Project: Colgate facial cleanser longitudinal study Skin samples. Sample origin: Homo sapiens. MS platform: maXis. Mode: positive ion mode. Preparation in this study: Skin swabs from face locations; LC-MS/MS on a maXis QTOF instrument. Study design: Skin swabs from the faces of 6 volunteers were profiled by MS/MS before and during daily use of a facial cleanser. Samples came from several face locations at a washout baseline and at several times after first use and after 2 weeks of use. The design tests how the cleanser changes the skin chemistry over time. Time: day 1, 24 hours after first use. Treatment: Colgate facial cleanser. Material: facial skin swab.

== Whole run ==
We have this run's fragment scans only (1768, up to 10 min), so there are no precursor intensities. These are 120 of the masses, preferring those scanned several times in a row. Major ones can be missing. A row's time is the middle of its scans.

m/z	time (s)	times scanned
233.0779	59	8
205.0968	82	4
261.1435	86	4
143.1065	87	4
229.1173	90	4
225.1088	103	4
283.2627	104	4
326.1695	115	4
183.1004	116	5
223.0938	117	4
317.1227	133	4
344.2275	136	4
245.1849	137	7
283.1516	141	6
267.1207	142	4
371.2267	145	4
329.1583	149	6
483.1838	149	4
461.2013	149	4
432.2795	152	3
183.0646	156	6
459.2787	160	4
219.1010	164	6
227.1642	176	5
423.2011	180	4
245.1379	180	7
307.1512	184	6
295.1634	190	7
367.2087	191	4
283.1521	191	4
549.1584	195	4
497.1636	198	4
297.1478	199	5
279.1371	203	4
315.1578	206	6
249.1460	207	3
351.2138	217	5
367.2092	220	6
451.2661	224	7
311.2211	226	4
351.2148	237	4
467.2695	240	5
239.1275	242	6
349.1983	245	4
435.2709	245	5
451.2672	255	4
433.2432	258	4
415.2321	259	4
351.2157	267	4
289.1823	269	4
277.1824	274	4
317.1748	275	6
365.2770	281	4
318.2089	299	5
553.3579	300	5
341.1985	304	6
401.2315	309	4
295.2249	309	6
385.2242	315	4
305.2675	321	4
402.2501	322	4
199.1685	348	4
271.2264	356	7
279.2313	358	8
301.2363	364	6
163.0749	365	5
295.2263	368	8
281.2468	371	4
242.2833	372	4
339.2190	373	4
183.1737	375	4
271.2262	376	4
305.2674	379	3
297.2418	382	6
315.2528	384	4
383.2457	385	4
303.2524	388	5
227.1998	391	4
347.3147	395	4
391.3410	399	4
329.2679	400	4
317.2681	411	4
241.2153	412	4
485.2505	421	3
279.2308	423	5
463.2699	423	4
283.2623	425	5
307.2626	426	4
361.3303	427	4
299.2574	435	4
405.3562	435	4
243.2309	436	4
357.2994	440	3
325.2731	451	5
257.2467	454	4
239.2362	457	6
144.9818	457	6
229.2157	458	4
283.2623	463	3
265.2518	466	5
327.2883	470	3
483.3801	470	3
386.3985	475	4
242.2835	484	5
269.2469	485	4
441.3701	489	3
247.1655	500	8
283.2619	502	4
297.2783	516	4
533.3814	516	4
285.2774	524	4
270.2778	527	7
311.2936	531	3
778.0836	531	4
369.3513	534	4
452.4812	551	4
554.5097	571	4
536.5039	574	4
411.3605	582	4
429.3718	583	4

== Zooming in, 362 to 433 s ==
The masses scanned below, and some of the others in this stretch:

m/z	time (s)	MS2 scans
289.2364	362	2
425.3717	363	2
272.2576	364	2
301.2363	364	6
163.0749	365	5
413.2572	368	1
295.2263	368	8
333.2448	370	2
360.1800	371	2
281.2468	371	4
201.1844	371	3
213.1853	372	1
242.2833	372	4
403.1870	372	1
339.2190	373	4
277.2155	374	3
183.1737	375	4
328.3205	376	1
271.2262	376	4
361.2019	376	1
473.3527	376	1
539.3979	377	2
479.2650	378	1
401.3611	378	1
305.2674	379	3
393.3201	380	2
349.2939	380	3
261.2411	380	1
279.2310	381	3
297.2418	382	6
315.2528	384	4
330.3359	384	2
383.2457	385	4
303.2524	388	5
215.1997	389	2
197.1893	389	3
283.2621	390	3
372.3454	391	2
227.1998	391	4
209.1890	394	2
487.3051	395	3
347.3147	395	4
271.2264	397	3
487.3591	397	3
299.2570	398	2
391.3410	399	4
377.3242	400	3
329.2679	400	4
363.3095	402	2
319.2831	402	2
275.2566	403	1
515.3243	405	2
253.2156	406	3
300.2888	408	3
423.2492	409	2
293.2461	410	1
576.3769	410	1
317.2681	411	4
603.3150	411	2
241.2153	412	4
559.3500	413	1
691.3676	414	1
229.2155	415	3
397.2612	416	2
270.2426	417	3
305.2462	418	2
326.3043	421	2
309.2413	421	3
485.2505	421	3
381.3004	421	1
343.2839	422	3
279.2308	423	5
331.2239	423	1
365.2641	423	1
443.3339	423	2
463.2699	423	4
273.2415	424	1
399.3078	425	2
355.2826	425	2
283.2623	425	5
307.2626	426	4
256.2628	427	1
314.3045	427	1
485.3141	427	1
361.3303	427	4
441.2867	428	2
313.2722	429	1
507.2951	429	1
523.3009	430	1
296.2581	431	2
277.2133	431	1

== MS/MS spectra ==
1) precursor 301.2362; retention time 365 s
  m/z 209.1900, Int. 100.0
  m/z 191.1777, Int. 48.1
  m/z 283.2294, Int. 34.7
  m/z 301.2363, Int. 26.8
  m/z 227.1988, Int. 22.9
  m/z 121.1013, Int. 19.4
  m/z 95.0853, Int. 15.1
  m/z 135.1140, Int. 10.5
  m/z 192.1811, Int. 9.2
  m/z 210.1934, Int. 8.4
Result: A weak lead: MG 14:1, C17H32O4, [M+H]+. Confidence 0.50.

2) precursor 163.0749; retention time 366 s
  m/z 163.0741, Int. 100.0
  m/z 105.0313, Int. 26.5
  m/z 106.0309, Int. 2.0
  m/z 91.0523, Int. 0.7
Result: Best ion formula, uncertain: C10H11O2+. A better scan would help confirm this.

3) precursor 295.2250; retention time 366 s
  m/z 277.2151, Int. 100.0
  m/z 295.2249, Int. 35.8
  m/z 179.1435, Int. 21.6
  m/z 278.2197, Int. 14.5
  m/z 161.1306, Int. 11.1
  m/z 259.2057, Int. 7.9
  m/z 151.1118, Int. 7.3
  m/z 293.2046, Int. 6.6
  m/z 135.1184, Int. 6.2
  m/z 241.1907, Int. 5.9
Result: Ion C18H31O3+, likely [M+H]+ of C18H30O3; structure open. Confidence 0.84. Likely class: Fatty Acyls.

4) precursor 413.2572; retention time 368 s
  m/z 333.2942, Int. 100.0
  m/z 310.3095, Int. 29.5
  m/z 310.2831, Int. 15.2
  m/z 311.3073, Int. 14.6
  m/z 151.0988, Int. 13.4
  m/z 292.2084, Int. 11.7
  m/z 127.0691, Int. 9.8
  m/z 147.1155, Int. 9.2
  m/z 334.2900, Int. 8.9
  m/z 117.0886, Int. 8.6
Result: Ion formula C19H41O7S+; adduct and structure open. A better scan would help confirm this. Some main peaks are unassigned, so the spectrum may be mixed.

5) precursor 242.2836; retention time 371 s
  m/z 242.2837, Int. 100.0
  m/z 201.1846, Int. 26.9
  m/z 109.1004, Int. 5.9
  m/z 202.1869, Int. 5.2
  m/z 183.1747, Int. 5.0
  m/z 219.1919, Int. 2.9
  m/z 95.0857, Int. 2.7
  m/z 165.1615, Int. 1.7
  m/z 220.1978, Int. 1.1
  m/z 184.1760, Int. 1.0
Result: Best ion formula, uncertain: C16H36N+. A better scan would help confirm this.

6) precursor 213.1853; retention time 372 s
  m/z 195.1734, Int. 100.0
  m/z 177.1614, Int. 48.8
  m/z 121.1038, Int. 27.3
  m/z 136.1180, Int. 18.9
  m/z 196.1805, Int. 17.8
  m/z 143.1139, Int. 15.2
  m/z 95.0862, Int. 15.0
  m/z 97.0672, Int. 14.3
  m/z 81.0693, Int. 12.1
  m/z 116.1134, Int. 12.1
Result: Low-mass fragments fit 95.0862 C7H11+.

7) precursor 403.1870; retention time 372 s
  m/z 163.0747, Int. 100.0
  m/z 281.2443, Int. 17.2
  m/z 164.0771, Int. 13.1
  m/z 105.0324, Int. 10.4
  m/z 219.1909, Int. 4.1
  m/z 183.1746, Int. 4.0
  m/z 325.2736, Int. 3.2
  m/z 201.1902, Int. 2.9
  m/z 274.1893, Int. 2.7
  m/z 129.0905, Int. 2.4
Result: Best ion formula, uncertain: C21H27N2O6+. Confidence 0.73.

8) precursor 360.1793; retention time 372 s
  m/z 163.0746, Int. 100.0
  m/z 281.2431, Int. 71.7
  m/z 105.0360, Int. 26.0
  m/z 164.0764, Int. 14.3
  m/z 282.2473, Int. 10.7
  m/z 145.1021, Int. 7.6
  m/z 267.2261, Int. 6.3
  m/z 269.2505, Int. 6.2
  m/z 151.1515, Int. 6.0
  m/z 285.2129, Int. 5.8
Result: Best ion formula, uncertain: C20H26NO5+. Some main peaks are unassigned, so the spectrum may be mixed.

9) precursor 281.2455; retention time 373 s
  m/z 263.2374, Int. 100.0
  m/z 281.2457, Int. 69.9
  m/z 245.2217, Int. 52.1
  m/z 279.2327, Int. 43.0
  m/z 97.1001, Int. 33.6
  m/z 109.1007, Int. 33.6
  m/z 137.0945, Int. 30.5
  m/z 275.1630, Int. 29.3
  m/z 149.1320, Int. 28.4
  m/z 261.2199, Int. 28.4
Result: Best ion formula, uncertain: C18H33O2+. Some main peaks are unassigned, so the spectrum may be mixed.

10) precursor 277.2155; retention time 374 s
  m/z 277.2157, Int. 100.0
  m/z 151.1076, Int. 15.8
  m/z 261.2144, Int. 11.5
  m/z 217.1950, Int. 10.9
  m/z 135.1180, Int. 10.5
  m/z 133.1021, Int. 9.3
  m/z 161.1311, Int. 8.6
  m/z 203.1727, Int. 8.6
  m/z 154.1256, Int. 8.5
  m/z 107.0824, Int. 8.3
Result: Mass differences fit C2H4O2 to 217.1950. Ion formula C18H29O2+; adduct and structure open.

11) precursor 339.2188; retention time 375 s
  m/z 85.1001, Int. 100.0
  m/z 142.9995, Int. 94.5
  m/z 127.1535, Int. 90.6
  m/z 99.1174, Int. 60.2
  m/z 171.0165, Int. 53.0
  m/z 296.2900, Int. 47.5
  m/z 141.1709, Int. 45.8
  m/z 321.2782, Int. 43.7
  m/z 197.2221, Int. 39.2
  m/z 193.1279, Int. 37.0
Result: Best ion formula, uncertain: C16H35O5S+. A better scan would help confirm this. Some main peaks are unassigned, so the spectrum may be mixed.

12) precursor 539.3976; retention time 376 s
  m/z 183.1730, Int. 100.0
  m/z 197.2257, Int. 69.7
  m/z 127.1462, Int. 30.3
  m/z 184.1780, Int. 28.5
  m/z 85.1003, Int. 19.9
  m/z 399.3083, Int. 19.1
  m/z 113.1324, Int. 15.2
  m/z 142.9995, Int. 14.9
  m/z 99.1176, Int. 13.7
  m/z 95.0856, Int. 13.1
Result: Low-mass fragments fit 113.1324 C8H17+, 99.1176 C7H15+, 95.0856 C7H11+, 85.1003 C6H13+.

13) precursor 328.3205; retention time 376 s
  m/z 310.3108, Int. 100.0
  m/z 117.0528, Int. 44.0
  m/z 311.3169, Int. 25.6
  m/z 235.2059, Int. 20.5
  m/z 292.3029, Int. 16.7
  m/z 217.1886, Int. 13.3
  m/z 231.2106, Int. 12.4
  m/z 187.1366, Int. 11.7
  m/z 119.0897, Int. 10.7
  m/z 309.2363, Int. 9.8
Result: Mass differences fit H2O to 310.3108. Ion C20H42NO2+, likely [M+H]+ of C20H41NO2; structure open.

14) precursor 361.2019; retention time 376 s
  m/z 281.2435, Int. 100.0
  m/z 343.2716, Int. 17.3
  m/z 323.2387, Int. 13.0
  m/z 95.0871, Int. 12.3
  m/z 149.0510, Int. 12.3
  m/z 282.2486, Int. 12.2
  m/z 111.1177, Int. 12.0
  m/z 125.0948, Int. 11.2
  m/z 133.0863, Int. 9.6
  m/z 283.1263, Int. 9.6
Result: Best ion formula, uncertain: C21H29O5+. This ion alone may not settle the call. Some main peaks are unassigned, so the spectrum may be mixed.

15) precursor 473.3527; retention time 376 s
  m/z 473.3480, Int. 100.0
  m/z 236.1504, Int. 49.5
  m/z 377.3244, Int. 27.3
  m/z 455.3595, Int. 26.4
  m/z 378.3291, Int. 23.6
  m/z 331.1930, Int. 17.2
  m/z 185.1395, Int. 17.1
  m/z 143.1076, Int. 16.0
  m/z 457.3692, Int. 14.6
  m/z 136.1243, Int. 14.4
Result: Low-mass fragments fit 143.1076 C8H15O2+.

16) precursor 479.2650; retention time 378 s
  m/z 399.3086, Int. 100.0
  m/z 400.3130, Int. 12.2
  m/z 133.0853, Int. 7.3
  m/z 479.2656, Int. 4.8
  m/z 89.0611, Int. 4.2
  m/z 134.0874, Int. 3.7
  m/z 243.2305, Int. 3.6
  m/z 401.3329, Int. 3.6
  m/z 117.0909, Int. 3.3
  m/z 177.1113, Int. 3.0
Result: Mass differences fit SO3 to 399.3086. Ion C21H44NaO8S+, likely [M+Na]+ of C21H44O8S; structure open. Confidence 0.88. Likely class: Organic sulfuric acids and derivatives.
Chance of each structure for C21H44O8S [M+Na]+: CCCCCCCCCCCCCOCCOCCOCCOCCOS(=O)(=O)O 41%; not listed 59%

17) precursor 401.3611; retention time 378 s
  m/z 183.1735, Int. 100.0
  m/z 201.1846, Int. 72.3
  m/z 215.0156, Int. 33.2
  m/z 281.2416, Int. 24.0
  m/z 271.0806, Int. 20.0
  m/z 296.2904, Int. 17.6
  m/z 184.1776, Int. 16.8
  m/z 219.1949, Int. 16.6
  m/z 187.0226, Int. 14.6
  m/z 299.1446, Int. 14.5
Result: Ion formula C24H49O4+; adduct and structure open. Confidence 0.96.

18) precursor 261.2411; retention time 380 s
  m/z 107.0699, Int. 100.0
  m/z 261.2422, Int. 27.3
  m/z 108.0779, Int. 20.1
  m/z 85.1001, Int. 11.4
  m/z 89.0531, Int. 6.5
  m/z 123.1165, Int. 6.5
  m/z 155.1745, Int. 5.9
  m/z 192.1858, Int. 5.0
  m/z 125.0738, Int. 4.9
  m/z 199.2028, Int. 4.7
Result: Ion C15H33O3+, likely [M+H]+ of C15H32O3; structure open. Confidence 0.91. Likely class: Organooxygen compounds.
Chance of each structure for C15H32O3 [M+H]+: 2-(2-undecoxyethoxy)ethanol, CCCCCCCCCCCOCCOCCO 32%; 2-(2-undecan-2-yloxyethoxy)ethanol, CCCCCCCCCC(C)OCCOCCO 4%; not listed 64%

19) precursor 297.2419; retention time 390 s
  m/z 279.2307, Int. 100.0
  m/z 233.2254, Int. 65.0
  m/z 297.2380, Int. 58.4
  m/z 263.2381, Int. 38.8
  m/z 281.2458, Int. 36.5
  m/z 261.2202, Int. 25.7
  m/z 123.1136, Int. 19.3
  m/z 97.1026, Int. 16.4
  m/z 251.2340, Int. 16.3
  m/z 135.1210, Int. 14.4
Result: Mass differences fit H2O to 279.2307, 2 H2O to 261.2202, CH2O2 + H2O to 233.2254. Candidate ion formulas, none certain: C18H33O3+ 0.92.

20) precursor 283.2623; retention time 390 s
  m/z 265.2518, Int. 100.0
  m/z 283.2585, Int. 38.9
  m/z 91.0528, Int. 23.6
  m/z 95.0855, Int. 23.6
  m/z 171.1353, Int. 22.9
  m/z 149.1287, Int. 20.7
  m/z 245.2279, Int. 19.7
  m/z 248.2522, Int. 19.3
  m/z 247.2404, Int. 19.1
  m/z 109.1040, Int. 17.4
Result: Mass differences fit H2O to 265.2518, 2 H2O to 247.2404. Ion formula C18H35O2+; adduct and structure open. May be an in-source fragment.

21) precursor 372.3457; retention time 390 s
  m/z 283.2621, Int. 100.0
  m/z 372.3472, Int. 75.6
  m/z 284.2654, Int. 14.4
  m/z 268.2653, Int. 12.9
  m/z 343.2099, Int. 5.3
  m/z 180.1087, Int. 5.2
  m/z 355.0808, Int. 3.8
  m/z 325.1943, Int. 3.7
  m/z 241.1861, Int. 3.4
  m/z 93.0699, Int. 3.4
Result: Best ion formula, uncertain: C22H46NO3+. A better scan would help confirm this. Confidence 0.80.

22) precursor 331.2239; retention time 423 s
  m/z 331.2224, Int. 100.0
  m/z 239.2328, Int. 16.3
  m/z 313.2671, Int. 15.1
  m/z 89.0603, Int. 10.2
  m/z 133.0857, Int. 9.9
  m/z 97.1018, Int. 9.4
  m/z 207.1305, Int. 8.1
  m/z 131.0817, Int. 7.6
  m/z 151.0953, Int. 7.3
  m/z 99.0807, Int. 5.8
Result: Best ion formula, uncertain: C19H32NaO3+. This ion alone may not settle the call.

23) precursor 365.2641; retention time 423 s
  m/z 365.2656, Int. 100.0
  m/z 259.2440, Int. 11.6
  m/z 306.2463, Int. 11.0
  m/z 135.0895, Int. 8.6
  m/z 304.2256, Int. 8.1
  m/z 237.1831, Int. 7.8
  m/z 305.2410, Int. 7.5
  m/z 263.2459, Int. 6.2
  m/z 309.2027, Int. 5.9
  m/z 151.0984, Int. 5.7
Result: Mass differences fit C4H8 to 309.2027, C2H4O2 to 305.2410. Best ion formula, uncertain: C20H38NaO4+. A better scan would help confirm this.

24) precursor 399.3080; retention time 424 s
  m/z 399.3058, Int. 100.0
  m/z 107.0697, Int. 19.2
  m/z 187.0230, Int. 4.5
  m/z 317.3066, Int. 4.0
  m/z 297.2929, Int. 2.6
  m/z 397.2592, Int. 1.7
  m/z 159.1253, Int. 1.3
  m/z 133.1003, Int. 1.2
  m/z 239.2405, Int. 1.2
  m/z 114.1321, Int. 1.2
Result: Ion C21H44NaO5+, likely [M+Na]+ of C21H44O5; structure open. This ion alone may not settle the call. Confidence 0.89.

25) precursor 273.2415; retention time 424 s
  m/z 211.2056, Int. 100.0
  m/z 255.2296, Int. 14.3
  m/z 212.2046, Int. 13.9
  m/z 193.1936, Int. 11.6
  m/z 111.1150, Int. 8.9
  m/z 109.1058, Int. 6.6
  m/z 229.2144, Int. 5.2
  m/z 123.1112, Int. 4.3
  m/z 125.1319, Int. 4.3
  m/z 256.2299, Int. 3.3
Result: Mass differences fit H2O to 255.2296. Ion formula C16H33O3+; adduct and structure open. A better scan would help confirm this. Confidence 0.93.
Chance of each structure for C16H32O3 [M+H]+: hydroxyhexadecanoate, CCCCCCCCCCCCCCC(O)C(=O)O 22%; 10-(1,3-dioxolan-2-yl)-4-ethyl-8-methyldecan-1-ol, CCC(CCCO)CCCC(C)CCC1OCCO1 6%; Jalapinolic acid, CCCCCC(O)CCCCCCCCCC(=O)O 4%; not listed 68%

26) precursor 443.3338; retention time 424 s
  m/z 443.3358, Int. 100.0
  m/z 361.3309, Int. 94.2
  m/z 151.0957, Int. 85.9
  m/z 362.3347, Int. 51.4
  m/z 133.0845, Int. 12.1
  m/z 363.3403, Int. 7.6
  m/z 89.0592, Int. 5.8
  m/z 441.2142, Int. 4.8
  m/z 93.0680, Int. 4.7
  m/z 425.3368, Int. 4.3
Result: Ion C23H48NaO6+, likely [M+Na]+ of C23H48O6; structure open. This ion alone may not settle the call. Confidence 0.73.

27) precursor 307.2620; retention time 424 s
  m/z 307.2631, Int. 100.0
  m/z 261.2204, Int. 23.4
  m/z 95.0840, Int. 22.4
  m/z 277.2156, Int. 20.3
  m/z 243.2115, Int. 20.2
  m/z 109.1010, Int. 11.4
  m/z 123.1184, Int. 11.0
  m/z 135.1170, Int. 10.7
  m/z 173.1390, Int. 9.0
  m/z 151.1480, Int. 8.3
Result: Mass differences fit C2H6O to 261.2204. A weak lead: FA 18:3 ethyl ester, C20H34O2, [M+H]+.

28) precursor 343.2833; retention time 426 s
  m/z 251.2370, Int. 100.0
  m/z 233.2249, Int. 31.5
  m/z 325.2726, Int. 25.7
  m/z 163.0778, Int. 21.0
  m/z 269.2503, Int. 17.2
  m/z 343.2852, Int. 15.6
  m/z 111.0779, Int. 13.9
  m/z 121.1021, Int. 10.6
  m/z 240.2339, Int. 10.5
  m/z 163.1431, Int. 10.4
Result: Mass differences fit H2O to 325.2726. A weak lead: MG 17:1, C20H38O4, [M+H]+. A better scan would help confirm this. Confidence 0.54.

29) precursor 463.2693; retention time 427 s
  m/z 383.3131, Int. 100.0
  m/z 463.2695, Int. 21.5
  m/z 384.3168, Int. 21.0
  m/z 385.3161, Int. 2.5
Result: Mass differences fit SO3 to 383.3131. [M+Na]+ of C21H44O7S; probably 2-[2-(2-pentadecoxyethoxy)ethoxy]ethyl hydrogen sulfate, CCCCCCCCCCCCCCCOCCOCCOCCOS(=O)(=O)O or a near isomer. Confidence 0.71. Likely class: Organic sulfuric acids and derivatives.

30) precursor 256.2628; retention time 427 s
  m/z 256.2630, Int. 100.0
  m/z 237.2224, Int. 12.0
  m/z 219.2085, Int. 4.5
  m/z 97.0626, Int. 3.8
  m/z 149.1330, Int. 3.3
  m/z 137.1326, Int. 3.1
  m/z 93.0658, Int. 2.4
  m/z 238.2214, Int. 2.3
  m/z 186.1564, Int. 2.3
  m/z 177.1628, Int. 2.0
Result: Best ion formula, uncertain: C16H34NO+.

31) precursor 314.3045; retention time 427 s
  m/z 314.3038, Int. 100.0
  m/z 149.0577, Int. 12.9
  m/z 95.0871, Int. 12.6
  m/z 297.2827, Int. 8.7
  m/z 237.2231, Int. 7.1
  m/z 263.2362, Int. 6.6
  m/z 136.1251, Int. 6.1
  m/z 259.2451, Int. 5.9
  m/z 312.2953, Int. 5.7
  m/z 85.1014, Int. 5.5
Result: Best ion formula, uncertain: C19H40NO2+.

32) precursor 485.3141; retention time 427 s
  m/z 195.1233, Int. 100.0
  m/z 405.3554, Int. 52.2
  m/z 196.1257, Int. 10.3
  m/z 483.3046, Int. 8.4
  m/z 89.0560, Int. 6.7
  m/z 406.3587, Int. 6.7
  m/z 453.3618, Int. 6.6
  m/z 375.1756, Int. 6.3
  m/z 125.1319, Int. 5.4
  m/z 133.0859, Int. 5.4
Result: Mass differences fit SO3 to 405.3554. [M+H]+ of C23H48O8S; a weak lead is CCCCCCCCCCCCCCCOCCOCCOCCOCCOS(=O)(=O)O or something close to it. Confidence 0.58. Likely class: Organic sulfuric acids and derivatives. This ion alone may not settle the call.

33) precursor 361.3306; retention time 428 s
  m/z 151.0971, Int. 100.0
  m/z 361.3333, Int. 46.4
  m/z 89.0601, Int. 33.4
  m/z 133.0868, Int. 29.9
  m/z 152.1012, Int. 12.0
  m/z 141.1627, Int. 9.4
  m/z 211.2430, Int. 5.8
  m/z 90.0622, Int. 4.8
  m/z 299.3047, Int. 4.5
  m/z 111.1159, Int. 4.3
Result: [M+H]+ of C21H44O4; a weak lead is 2-[2-(2-pentadecoxyethoxy)ethoxy]ethanol, CCCCCCCCCCCCCCCOCCOCCOCCO or something close to it. Confidence 0.64. Likely class: Organooxygen compounds.

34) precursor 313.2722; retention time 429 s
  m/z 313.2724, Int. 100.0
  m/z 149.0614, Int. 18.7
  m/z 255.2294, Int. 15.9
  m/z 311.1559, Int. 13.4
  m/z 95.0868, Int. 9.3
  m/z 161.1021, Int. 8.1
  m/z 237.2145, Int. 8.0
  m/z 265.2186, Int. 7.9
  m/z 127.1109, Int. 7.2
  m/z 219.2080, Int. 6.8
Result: Best ion formula, uncertain: C19H37O3+. A better scan would help confirm this.

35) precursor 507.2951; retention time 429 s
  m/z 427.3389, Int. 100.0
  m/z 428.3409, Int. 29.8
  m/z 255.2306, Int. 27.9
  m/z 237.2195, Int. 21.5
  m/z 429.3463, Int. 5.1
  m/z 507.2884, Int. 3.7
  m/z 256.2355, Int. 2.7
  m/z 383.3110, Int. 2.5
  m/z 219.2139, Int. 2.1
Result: Appears at about the same time as scan 32, and together they fit one molecule, C23H48O8S, as [M+H]+ there and [M+Na]+ here. Mass differences fit SO3 to 427.3389. [M+Na]+ of C23H48O8S; a weak lead is CCCCCCCCCCCCCCCOCCOCCOCCOCCOS(=O)(=O)O or something close to it. Confidence 0.64. Likely class: Organic sulfuric acids and derivatives.

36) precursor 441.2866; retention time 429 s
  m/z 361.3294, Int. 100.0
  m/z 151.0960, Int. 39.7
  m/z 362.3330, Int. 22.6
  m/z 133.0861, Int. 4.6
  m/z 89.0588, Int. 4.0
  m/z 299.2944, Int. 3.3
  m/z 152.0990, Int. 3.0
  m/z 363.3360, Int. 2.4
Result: Appears at about the same time as scan 29, and together they fit one molecule, C21H44O7S, as [M+Na]+ there and [M+H]+ here. Mass differences fit SO3 to 361.3294. [M+H]+ of C21H44O7S; a weak lead is 2-[2-(2-pentadecoxyethoxy)ethoxy]ethyl hydrogen sulfate, CCCCCCCCCCCCCCCOCCOCCOCCOS(=O)(=O)O or something close to it. Confidence 0.63. Likely class: Organic sulfuric acids and derivatives.

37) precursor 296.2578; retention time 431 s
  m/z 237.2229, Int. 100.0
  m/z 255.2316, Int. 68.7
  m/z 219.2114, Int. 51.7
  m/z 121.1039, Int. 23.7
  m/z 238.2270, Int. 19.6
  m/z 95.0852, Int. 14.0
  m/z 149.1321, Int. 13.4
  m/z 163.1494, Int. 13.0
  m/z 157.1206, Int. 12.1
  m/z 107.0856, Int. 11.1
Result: Best ion formula, uncertain: C18H34NO2+. A better scan would help confirm this. Confidence 0.82.

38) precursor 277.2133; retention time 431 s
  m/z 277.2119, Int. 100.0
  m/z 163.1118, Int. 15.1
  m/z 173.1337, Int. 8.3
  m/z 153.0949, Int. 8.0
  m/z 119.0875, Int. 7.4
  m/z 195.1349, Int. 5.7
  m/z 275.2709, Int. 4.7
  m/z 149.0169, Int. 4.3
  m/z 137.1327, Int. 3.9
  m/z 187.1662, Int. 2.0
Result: Best ion formula, uncertain: C16H30NaO2+. A better scan would help confirm this.

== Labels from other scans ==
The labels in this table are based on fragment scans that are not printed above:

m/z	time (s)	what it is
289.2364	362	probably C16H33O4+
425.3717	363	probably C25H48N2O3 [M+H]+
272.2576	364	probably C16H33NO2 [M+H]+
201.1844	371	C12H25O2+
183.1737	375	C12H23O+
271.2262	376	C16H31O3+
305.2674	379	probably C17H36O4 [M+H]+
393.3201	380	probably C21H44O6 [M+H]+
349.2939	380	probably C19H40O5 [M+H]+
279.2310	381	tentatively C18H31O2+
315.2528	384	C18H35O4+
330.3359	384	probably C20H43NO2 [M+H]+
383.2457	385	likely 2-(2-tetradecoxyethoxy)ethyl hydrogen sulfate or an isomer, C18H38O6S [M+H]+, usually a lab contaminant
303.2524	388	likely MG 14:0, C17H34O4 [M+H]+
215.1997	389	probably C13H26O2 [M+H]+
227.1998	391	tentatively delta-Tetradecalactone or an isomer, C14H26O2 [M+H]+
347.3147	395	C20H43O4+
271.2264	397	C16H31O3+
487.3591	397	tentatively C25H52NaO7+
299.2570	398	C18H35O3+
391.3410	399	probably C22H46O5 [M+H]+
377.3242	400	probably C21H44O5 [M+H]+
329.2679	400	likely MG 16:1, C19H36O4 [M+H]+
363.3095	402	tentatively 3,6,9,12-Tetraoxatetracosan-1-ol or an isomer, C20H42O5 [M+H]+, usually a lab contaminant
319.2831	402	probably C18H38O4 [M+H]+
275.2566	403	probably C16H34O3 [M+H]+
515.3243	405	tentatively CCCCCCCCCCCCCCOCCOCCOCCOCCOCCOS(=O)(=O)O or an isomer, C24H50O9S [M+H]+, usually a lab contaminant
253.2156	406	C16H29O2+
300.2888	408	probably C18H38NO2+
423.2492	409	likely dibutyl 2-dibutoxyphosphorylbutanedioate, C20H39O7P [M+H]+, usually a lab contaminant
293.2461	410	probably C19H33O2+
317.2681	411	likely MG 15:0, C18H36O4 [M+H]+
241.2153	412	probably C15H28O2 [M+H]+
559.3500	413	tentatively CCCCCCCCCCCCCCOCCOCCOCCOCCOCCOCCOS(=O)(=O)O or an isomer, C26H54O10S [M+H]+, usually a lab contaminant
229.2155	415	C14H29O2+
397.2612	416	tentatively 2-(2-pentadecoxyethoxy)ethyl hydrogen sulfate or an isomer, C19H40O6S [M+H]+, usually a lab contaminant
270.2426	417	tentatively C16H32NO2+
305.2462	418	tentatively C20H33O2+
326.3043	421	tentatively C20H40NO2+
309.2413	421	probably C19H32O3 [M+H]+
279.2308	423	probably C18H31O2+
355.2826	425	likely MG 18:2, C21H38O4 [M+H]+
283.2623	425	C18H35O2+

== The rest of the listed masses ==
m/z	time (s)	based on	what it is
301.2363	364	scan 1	tentatively MG 14:1, C17H32O4 [M+H]+
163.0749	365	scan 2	tentatively C10H11O2+
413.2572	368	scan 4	probably C19H41O7S+ (the spectrum may be mixed)
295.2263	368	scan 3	probably C18H30O3 [M+H]+
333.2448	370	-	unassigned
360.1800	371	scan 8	tentatively C20H26NO5+ (the spectrum may be mixed)
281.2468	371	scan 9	tentatively C18H33O2+ (the spectrum may be mixed)
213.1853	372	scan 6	unassigned
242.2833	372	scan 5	tentatively C16H36N+
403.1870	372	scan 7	tentatively C21H27N2O6+
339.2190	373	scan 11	tentatively C16H35O5S+ (the spectrum may be mixed)
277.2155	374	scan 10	probably C18H29O2+
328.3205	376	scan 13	probably C20H41NO2 [M+H]+
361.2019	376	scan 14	tentatively C21H29O5+ (the spectrum may be mixed)
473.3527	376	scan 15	unassigned
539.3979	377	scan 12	unassigned
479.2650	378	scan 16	probably C21H44O8S [M+Na]+
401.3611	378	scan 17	C24H49O4+
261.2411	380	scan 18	probably C15H32O3 [M+H]+
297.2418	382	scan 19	unassigned
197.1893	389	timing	probably [M+H-H2O]+ of the molecule that gives 215.1997 (C13H26O2)
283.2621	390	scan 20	probably C18H35O2+
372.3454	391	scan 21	tentatively C22H46NO3+
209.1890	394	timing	probably [M+H-H2O]+ of the molecule that gives 227.1998 (tentatively delta-Tetradecalactone or an isomer)
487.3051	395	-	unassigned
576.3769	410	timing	probably [M+NH4]+ of the molecule that gives 559.3500 (tentatively CCCCCCCCCCCCCCOCCOCCOCCOCCOCCOCCOS(=O)(=O)O or an isomer), usually a lab contaminant
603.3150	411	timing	probably [M+2Na-H]+ of the molecule that gives 559.3500 (tentatively CCCCCCCCCCCCCCOCCOCCOCCOCCOCCOCCOS(=O)(=O)O or an isomer), usually a lab contaminant
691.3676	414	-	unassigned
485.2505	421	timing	probably [M+2Na-H]+ of the molecule that gives 463.2699 (C21H44O7S), usually a lab contaminant
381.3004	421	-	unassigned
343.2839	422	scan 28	tentatively MG 17:1, C20H38O4 [M+H]+
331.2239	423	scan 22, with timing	probably [M+Na]+ of the molecule that gives 309.2413 (C19H32O3)
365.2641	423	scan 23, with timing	probably [M+Na]+ of the molecule that gives 343.2839 (tentatively MG 17:1)
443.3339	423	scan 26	probably C23H48O6 [M+Na]+
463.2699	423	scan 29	likely 2-[2-(2-pentadecoxyethoxy)ethoxy]ethyl hydrogen sulfate or an isomer, C21H44O7S [M+Na]+, usually a lab contaminant
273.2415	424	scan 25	probably C16H33O3+
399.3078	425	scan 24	probably C21H44O5 [M+Na]+
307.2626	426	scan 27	tentatively FA 18:3 ethyl ester, C20H34O2 [M+H]+
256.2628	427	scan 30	tentatively C16H34NO+
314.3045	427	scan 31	tentatively C19H40NO2+
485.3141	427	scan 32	tentatively CCCCCCCCCCCCCCCOCCOCCOCCOCCOS(=O)(=O)O or an isomer, C23H48O8S [M+H]+, usually a lab contaminant
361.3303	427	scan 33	tentatively 2-[2-(2-pentadecoxyethoxy)ethoxy]ethanol or an isomer, C21H44O4 [M+H]+, usually a lab contaminant
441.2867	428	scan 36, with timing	probably [M+H]+ of the molecule that gives 463.2699 (C21H44O7S), usually a lab contaminant
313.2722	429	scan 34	tentatively C19H37O3+
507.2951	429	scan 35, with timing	probably [M+Na]+ of the molecule that gives 485.3141 (tentatively CCCCCCCCCCCCCCCOCCOCCOCCOCCOS(=O)(=O)O or an isomer), usually a lab contaminant
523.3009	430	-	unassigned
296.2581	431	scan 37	tentatively C18H34NO2+
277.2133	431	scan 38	tentatively C16H30NaO2+

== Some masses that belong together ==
- At 389 s, 2 masses probably come from one molecule, C13H26O2: 215.1997 [M+H]+ and 197.1893 [M+H-H2O]+.
- At 391 s, 2 masses probably come from one molecule, tentatively delta-Tetradecalactone or an isomer (C14H26O2): 227.1998 [M+H]+ and 209.1890 [M+H-H2O]+.
- At 413 s, 3 masses probably come from one molecule, tentatively CCCCCCCCCCCCCCOCCOCCOCCOCCOCCOCCOS(=O)(=O)O or an isomer (C26H54O10S), usually a lab contaminant: 559.3500 [M+H]+, 576.3769 [M+NH4]+ and 603.3150 [M+2Na-H]+.
- At 421 s, 2 masses probably come from one molecule, C19H32O3: 309.2413 [M+H]+ and 331.2239 [M+Na]+.
- At 422 s, 2 masses probably come from one molecule, tentatively MG 17:1 (C20H38O4): 343.2839 [M+H]+ and 365.2641 [M+Na]+.
- At 423 s, 3 masses probably come from one molecule, likely 2-[2-(2-pentadecoxyethoxy)ethoxy]ethyl hydrogen sulfate or an isomer (C21H44O7S), usually a lab contaminant: 463.2699 [M+Na]+, 441.2867 [M+H]+ and 485.2505 [M+2Na-H]+.
- At 427 s, 2 masses probably come from one molecule, tentatively CCCCCCCCCCCCCCCOCCOCCOCCOCCOS(=O)(=O)O or an isomer (C23H48O8S), usually a lab contaminant: 485.3141 [M+H]+ and 507.2951 [M+Na]+.